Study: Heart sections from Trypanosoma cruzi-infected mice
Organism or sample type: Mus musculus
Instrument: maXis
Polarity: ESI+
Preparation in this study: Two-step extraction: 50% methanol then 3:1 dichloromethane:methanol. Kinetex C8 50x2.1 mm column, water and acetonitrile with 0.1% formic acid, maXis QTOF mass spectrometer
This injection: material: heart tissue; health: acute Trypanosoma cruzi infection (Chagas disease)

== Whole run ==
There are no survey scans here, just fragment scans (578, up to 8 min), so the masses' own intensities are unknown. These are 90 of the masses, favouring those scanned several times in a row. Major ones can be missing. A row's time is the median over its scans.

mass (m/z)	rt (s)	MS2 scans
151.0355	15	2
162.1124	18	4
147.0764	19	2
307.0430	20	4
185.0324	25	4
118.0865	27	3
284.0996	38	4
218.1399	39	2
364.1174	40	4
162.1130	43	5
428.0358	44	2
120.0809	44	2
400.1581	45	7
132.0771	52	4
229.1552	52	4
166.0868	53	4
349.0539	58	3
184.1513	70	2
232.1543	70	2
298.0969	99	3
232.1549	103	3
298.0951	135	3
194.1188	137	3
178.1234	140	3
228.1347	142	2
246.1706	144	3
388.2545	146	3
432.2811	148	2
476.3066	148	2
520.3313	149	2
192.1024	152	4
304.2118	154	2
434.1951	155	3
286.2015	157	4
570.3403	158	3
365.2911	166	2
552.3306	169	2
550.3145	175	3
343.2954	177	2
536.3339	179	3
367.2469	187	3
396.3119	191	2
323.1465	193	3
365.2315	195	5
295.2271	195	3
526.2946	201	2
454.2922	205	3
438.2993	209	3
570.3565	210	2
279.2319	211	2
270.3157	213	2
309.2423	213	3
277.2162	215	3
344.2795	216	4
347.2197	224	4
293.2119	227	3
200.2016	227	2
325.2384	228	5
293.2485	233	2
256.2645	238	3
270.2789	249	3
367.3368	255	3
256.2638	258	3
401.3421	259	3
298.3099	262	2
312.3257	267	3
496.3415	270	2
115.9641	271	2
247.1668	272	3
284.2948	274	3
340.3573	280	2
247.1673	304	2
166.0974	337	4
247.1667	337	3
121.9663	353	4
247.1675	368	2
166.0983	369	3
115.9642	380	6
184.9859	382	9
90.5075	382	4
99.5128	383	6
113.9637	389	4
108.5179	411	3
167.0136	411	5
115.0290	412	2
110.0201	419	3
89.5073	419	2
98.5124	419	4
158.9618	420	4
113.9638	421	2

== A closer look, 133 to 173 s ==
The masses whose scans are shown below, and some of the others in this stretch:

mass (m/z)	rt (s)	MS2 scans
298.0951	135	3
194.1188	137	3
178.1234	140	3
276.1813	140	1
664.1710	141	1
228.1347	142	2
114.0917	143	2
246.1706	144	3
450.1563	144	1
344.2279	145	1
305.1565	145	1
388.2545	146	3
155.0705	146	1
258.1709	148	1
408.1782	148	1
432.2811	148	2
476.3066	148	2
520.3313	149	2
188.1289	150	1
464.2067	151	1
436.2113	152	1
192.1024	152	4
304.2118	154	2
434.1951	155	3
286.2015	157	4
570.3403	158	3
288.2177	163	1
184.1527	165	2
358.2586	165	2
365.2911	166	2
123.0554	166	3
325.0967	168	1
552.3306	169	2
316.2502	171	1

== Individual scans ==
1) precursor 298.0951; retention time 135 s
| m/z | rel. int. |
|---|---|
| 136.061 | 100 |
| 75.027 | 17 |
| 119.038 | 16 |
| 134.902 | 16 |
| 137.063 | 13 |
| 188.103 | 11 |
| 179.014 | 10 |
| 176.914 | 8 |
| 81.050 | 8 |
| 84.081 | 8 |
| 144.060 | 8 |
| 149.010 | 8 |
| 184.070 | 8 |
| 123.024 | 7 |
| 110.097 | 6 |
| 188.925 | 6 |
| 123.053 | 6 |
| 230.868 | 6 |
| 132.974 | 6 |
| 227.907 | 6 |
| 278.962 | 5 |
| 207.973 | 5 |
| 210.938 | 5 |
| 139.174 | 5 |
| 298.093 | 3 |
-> [M+H]+ of C11H15N5O3S; a weak lead is 5'-methylthioadenosine, CSCC1OC(n2cnc3c(N)ncnc32)C(O)C1O or something close to it. Likely class: 5'-deoxyribonucleosides.
Structure candidates for C11H15N5O3S [M+H]+, most likely first: 0.13 5'-methylthioadenosine, CSCC1OC(n2cnc3c(N)ncnc32)C(O)C1O; 0.05 CSC1C(O)C(CO)OC1n1cnc2c(N)ncnc21; 0.82 not listed
Peak formulas, by exact mass: 75.027 C3H7S+; 84.081 C5H10N+; 110.097 C7H12N+; 136.061 C5H6N5+; 144.060 C5H10N3S+; 184.070 C7H10N3O3+; 188.103 C7H14N3O3+

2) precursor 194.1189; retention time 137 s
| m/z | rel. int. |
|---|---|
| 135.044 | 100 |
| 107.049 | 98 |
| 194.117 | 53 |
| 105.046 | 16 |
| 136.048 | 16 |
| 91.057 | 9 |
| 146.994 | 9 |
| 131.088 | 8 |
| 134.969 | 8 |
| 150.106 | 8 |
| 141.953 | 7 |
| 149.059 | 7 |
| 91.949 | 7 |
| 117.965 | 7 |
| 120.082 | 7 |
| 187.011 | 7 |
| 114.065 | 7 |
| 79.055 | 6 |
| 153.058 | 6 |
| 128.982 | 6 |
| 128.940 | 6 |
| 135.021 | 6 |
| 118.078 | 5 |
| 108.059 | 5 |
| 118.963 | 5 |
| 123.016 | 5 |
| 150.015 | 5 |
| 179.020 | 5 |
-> The ion is C11H16NO2+. A better scan would help confirm this.
Peak formulas, by exact mass: 79.055 C6H7+; 107.049 C7H7O+ loss of C4H9NO; 120.082 C8H10N+ loss of C3H6O2; 135.044 C8H7O2+ loss of C3H9N; 149.059 C9H9O2+ loss of C2H7N; 194.117 precursor

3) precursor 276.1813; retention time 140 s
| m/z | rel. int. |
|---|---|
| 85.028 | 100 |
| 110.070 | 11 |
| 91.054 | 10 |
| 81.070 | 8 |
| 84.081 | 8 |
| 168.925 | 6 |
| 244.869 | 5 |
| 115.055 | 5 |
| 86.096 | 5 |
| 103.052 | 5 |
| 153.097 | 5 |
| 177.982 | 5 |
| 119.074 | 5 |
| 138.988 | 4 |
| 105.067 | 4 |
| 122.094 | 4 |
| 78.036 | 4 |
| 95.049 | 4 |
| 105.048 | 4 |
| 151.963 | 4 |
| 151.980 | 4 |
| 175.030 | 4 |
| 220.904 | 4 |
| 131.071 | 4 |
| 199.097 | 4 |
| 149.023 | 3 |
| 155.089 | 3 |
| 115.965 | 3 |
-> The ion is C13H26NO5+. A better scan would help confirm this.
Peak formulas, by exact mass: 78.036 C5H4N+; 81.070 C6H9+; 84.081 C5H10N+; 85.028 C4H5O2+; 86.096 C5H12N+; 91.054 C7H7+; 95.049 C6H7O+; 115.055 C9H7+

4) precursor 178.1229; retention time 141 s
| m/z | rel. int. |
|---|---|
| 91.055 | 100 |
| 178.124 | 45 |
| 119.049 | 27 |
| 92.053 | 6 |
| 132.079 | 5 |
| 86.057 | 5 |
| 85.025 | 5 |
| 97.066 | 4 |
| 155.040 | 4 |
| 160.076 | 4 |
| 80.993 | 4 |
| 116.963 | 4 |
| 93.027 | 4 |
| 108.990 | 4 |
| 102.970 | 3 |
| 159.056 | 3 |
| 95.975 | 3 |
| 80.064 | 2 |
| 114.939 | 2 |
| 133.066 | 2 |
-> The ion is C11H16NO+. A better scan would help confirm this.
Peak formulas, by exact mass: 91.055 C7H7+ loss of C4H9NO; 97.066 C6H9O+ loss of C5H7N; 119.049 C8H7O+ loss of C3H9N; 132.079 C9H10N+ loss of C2H6O; 178.124 precursor

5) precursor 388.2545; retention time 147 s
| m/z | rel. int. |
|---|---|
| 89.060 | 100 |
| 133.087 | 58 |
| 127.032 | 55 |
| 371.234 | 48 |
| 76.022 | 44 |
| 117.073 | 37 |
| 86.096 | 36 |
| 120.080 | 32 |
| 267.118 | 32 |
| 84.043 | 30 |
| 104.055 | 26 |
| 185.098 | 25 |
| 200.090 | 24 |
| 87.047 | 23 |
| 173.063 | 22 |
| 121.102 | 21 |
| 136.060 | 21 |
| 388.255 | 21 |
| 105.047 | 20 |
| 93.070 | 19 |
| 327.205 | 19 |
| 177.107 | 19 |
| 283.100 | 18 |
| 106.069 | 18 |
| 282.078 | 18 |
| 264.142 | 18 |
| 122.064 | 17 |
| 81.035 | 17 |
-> Best ion formula, uncertain: C16H38NO9+. Some main peaks are unassigned, so the spectrum may be mixed.

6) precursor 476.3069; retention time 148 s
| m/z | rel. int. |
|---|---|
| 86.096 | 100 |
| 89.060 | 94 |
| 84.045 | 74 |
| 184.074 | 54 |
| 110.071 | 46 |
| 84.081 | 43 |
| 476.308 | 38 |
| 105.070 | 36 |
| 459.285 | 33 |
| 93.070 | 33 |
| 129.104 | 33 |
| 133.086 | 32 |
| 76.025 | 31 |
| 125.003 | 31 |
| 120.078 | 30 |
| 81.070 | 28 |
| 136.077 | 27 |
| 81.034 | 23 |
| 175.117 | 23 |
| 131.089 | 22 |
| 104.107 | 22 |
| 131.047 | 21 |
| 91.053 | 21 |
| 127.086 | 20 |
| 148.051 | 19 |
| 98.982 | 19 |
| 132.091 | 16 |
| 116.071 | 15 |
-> Low-mass fragments fit 129.104 C6H13N2O+, 116.071 C5H10NO2+, 104.107 C5H14NO+, 89.060 C4H9O2+, 86.096 C5H12N+, 84.081 C5H10N+.

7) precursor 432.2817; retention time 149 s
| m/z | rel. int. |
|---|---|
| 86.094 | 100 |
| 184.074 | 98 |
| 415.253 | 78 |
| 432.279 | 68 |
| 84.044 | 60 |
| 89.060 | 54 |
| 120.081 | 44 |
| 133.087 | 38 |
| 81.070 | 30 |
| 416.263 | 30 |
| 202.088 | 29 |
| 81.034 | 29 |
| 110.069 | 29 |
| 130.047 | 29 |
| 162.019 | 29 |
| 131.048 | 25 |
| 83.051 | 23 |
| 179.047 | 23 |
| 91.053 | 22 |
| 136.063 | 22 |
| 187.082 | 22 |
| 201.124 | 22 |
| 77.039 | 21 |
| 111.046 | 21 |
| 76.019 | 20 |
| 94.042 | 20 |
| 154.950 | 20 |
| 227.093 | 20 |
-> Neutral losses: NH3 to 415.253. Low-mass fragments fit 111.046 C6H7O2+, 89.060 C4H9O2+, 77.039 C6H5+.

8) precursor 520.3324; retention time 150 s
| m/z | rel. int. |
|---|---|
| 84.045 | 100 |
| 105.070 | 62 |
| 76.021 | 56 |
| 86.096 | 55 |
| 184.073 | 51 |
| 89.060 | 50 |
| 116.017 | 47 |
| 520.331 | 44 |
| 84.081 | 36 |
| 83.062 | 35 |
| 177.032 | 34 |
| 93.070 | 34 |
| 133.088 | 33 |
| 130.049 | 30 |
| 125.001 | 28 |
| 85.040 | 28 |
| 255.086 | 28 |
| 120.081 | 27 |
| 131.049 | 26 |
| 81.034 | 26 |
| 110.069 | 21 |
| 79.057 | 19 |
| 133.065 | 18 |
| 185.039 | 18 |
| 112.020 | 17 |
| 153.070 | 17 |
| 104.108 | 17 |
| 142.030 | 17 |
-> Low-mass fragments fit 104.108 C5H14NO+, 89.060 C4H9O2+, 86.096 C5H12N+, 85.040 C3H5N2O+, 84.081 C5H10N+, 84.045 C4H6NO+, 83.062 C4H7N2+.

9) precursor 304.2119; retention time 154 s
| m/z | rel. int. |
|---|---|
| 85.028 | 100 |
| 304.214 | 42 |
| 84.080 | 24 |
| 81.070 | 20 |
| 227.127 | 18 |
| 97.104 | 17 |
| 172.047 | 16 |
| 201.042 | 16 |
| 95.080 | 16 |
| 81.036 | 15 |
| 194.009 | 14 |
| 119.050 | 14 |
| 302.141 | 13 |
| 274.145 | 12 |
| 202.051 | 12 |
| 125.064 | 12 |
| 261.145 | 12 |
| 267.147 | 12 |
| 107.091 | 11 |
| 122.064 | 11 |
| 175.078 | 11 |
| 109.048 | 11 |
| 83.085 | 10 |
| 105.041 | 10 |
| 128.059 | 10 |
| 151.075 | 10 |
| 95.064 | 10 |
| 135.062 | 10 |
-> Best ion formula, uncertain: C15H30NO5+.

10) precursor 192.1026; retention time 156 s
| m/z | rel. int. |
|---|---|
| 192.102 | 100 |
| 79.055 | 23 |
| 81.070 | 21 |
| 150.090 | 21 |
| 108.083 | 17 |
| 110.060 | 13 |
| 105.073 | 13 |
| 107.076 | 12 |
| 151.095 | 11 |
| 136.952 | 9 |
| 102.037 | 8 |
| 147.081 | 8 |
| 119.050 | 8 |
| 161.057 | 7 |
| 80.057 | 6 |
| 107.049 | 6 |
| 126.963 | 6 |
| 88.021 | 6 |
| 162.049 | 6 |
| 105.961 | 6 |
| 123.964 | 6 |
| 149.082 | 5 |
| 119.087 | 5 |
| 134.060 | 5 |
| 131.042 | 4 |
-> Best ion formula, uncertain: C11H14NO2+.

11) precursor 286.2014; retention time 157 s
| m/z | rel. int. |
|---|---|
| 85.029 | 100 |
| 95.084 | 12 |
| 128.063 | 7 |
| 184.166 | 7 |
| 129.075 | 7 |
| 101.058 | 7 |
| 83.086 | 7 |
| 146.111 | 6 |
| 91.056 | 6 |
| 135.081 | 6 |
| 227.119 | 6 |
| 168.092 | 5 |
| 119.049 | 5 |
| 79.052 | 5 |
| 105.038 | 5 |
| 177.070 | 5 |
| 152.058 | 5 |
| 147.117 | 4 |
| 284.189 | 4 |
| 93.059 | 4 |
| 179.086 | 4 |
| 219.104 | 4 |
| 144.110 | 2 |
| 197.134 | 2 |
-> Best ion formula, uncertain: C15H28NO4+. A better scan would help confirm this.
Peak formulas, by exact mass: 83.086 C6H11+; 85.029 C4H5O2+; 91.056 C7H7+; 95.084 C7H11+; 101.058 C5H9O2+; 119.049 C8H7O+; 135.081 C9H11O+; 147.117 C11H15+

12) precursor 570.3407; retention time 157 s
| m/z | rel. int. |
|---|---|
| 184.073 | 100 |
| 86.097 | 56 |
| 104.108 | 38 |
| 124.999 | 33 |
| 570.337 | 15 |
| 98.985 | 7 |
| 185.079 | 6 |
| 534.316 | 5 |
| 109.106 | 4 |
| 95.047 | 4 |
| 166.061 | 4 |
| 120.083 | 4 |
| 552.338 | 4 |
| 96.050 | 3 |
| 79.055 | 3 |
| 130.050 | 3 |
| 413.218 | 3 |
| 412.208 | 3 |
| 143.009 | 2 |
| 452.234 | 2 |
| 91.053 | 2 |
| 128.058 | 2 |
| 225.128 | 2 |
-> Low-mass fragments fit 104.108 C5H14NO+, 86.097 C5H12N+. Candidate ion formulas, none certain: C31H49NNaO7+, score 0.10.

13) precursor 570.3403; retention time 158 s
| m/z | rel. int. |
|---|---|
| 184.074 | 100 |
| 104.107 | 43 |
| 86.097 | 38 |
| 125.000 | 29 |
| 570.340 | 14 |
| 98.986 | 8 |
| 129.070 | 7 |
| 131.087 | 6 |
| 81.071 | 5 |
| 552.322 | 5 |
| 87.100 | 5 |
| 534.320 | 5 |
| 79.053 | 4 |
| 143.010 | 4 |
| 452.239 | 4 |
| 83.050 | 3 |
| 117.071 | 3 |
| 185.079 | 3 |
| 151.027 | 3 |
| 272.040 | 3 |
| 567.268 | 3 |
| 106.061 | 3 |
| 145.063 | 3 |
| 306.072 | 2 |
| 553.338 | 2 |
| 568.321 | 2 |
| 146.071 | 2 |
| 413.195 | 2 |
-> Low-mass fragments fit 104.107 C5H14NO+, 86.097 C5H12N+, 81.071 C6H9+. Candidate ion formulas, none certain: C26H53NO10P+, score 0.13; C31H49NNaO7+, score 0.10.

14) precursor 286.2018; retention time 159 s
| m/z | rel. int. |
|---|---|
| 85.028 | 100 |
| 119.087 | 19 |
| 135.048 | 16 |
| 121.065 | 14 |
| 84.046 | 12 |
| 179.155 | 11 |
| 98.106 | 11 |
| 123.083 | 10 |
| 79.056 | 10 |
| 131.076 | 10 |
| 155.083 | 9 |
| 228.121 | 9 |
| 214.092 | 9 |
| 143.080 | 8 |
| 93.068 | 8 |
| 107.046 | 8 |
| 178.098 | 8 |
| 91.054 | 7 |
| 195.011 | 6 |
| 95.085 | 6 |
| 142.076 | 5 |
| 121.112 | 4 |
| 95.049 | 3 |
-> The ion is C15H28NO4+. A better scan would help confirm this.
Peak formulas, by exact mass: 79.056 C6H7+; 84.046 C4H6NO+; 85.028 C4H5O2+; 91.054 C7H7+; 95.085 C7H11+; 119.087 C9H11+; 121.065 C8H9O+; 228.121 C11H18NO4+ loss of C4H10

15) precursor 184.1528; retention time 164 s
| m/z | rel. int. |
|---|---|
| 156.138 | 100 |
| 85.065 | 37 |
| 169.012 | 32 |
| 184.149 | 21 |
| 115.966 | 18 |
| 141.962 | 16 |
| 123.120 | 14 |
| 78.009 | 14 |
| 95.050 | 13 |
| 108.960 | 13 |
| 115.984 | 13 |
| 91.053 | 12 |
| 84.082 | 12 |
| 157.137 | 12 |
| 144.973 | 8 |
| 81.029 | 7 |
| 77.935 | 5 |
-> Reads as inorganic or metal-containing ion. A better scan would help confirm this.

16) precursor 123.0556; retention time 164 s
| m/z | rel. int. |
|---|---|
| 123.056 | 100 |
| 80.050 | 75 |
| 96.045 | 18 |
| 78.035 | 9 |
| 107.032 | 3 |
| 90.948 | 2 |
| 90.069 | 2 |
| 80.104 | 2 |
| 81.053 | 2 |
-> Likely Nicotinamide, NC(=O)c1cccnc1 (C6H6N2O, [M+H]+).
Structure candidates for C6H6N2O [M+H]+, most likely first: 0.89 Nicotinamide, NC(=O)c1cccnc1; 0.11 not listed
Peak formulas, by exact mass: 78.035 C5H4N+ loss of CH3NO; 80.050 C5H6N+ loss of HNCO; 96.045 C5H6NO+ loss of HCN; 123.056 precursor

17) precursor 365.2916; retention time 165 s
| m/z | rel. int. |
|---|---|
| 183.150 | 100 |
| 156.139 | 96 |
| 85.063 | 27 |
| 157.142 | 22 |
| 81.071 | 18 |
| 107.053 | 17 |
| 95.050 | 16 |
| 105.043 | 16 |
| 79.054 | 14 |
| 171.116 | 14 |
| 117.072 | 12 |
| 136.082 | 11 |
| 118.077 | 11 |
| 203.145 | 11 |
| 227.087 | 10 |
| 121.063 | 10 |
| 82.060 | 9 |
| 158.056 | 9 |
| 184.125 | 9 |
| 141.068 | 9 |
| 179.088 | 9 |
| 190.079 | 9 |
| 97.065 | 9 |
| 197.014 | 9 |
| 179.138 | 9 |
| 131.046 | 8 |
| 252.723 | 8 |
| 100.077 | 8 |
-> The ion is C20H37N4O2+. A better scan would help confirm this.
Peak formulas, by exact mass: 79.054 C6H7+; 81.071 C6H9+; 95.050 C6H7O+; 97.065 C6H9O+; 100.077 C5H10NO+; 105.043 C6H5N2+; 117.072 C9H9+; 141.068 C6H9N2O2+; 156.139 C9H18NO+; 171.116 C13H15+; 183.150 C10H19N2O+; 203.145 C14H19O+

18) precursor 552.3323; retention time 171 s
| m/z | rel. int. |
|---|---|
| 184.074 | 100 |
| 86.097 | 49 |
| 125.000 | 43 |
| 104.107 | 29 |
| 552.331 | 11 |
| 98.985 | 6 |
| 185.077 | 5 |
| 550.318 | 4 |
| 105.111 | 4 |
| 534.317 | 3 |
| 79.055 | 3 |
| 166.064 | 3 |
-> A weak lead: PC 18:1;O, C26H50NO9P, [M+H]+.
Peak formulas, by exact mass: 86.097 C5H12N+; 98.985 H4O4P+; 104.107 C5H14NO+; 125.000 C2H6O4P+; 552.331 precursor

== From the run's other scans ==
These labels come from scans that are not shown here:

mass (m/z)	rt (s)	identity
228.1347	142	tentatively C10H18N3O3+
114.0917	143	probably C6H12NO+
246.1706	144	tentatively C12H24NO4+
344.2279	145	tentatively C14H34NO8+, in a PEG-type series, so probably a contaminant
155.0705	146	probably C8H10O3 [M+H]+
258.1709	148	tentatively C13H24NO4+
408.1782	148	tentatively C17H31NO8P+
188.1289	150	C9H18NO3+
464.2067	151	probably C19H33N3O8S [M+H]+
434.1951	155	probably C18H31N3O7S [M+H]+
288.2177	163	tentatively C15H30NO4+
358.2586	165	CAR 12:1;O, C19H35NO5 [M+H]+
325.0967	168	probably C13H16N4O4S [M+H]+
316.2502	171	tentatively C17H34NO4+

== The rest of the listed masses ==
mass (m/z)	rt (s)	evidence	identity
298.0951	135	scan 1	tentatively 5'-methylthioadenosine or an isomer, C11H15N5O3S [M+H]+
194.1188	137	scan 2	probably C11H16NO2+
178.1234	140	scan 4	probably C11H16NO+
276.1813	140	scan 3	probably C13H26NO5+
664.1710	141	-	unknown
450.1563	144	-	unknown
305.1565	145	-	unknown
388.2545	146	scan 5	tentatively C16H38NO9+ (the spectrum may be mixed), in a PEG-type series, so probably a contaminant
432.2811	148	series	probably a PEG-type polymer or detergent, in a series with steps of C2H4O
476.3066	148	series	probably a PEG-type polymer or detergent, in a series with steps of C2H4O
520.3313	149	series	probably a PEG-type polymer or detergent, in a series with steps of C2H4O
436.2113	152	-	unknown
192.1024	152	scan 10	tentatively C11H14NO2+
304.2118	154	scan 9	tentatively C15H30NO5+
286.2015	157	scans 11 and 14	tentatively C15H28NO4+
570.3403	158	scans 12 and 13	unknown
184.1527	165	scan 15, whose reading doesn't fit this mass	unknown
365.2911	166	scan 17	probably C20H37N4O2+
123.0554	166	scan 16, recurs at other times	likely Nicotinamide, C6H6N2O [M+H]+ (perhaps background, or a peak's tail)
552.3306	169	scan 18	tentatively PC 18:1;O, C26H50NO9P [M+H]+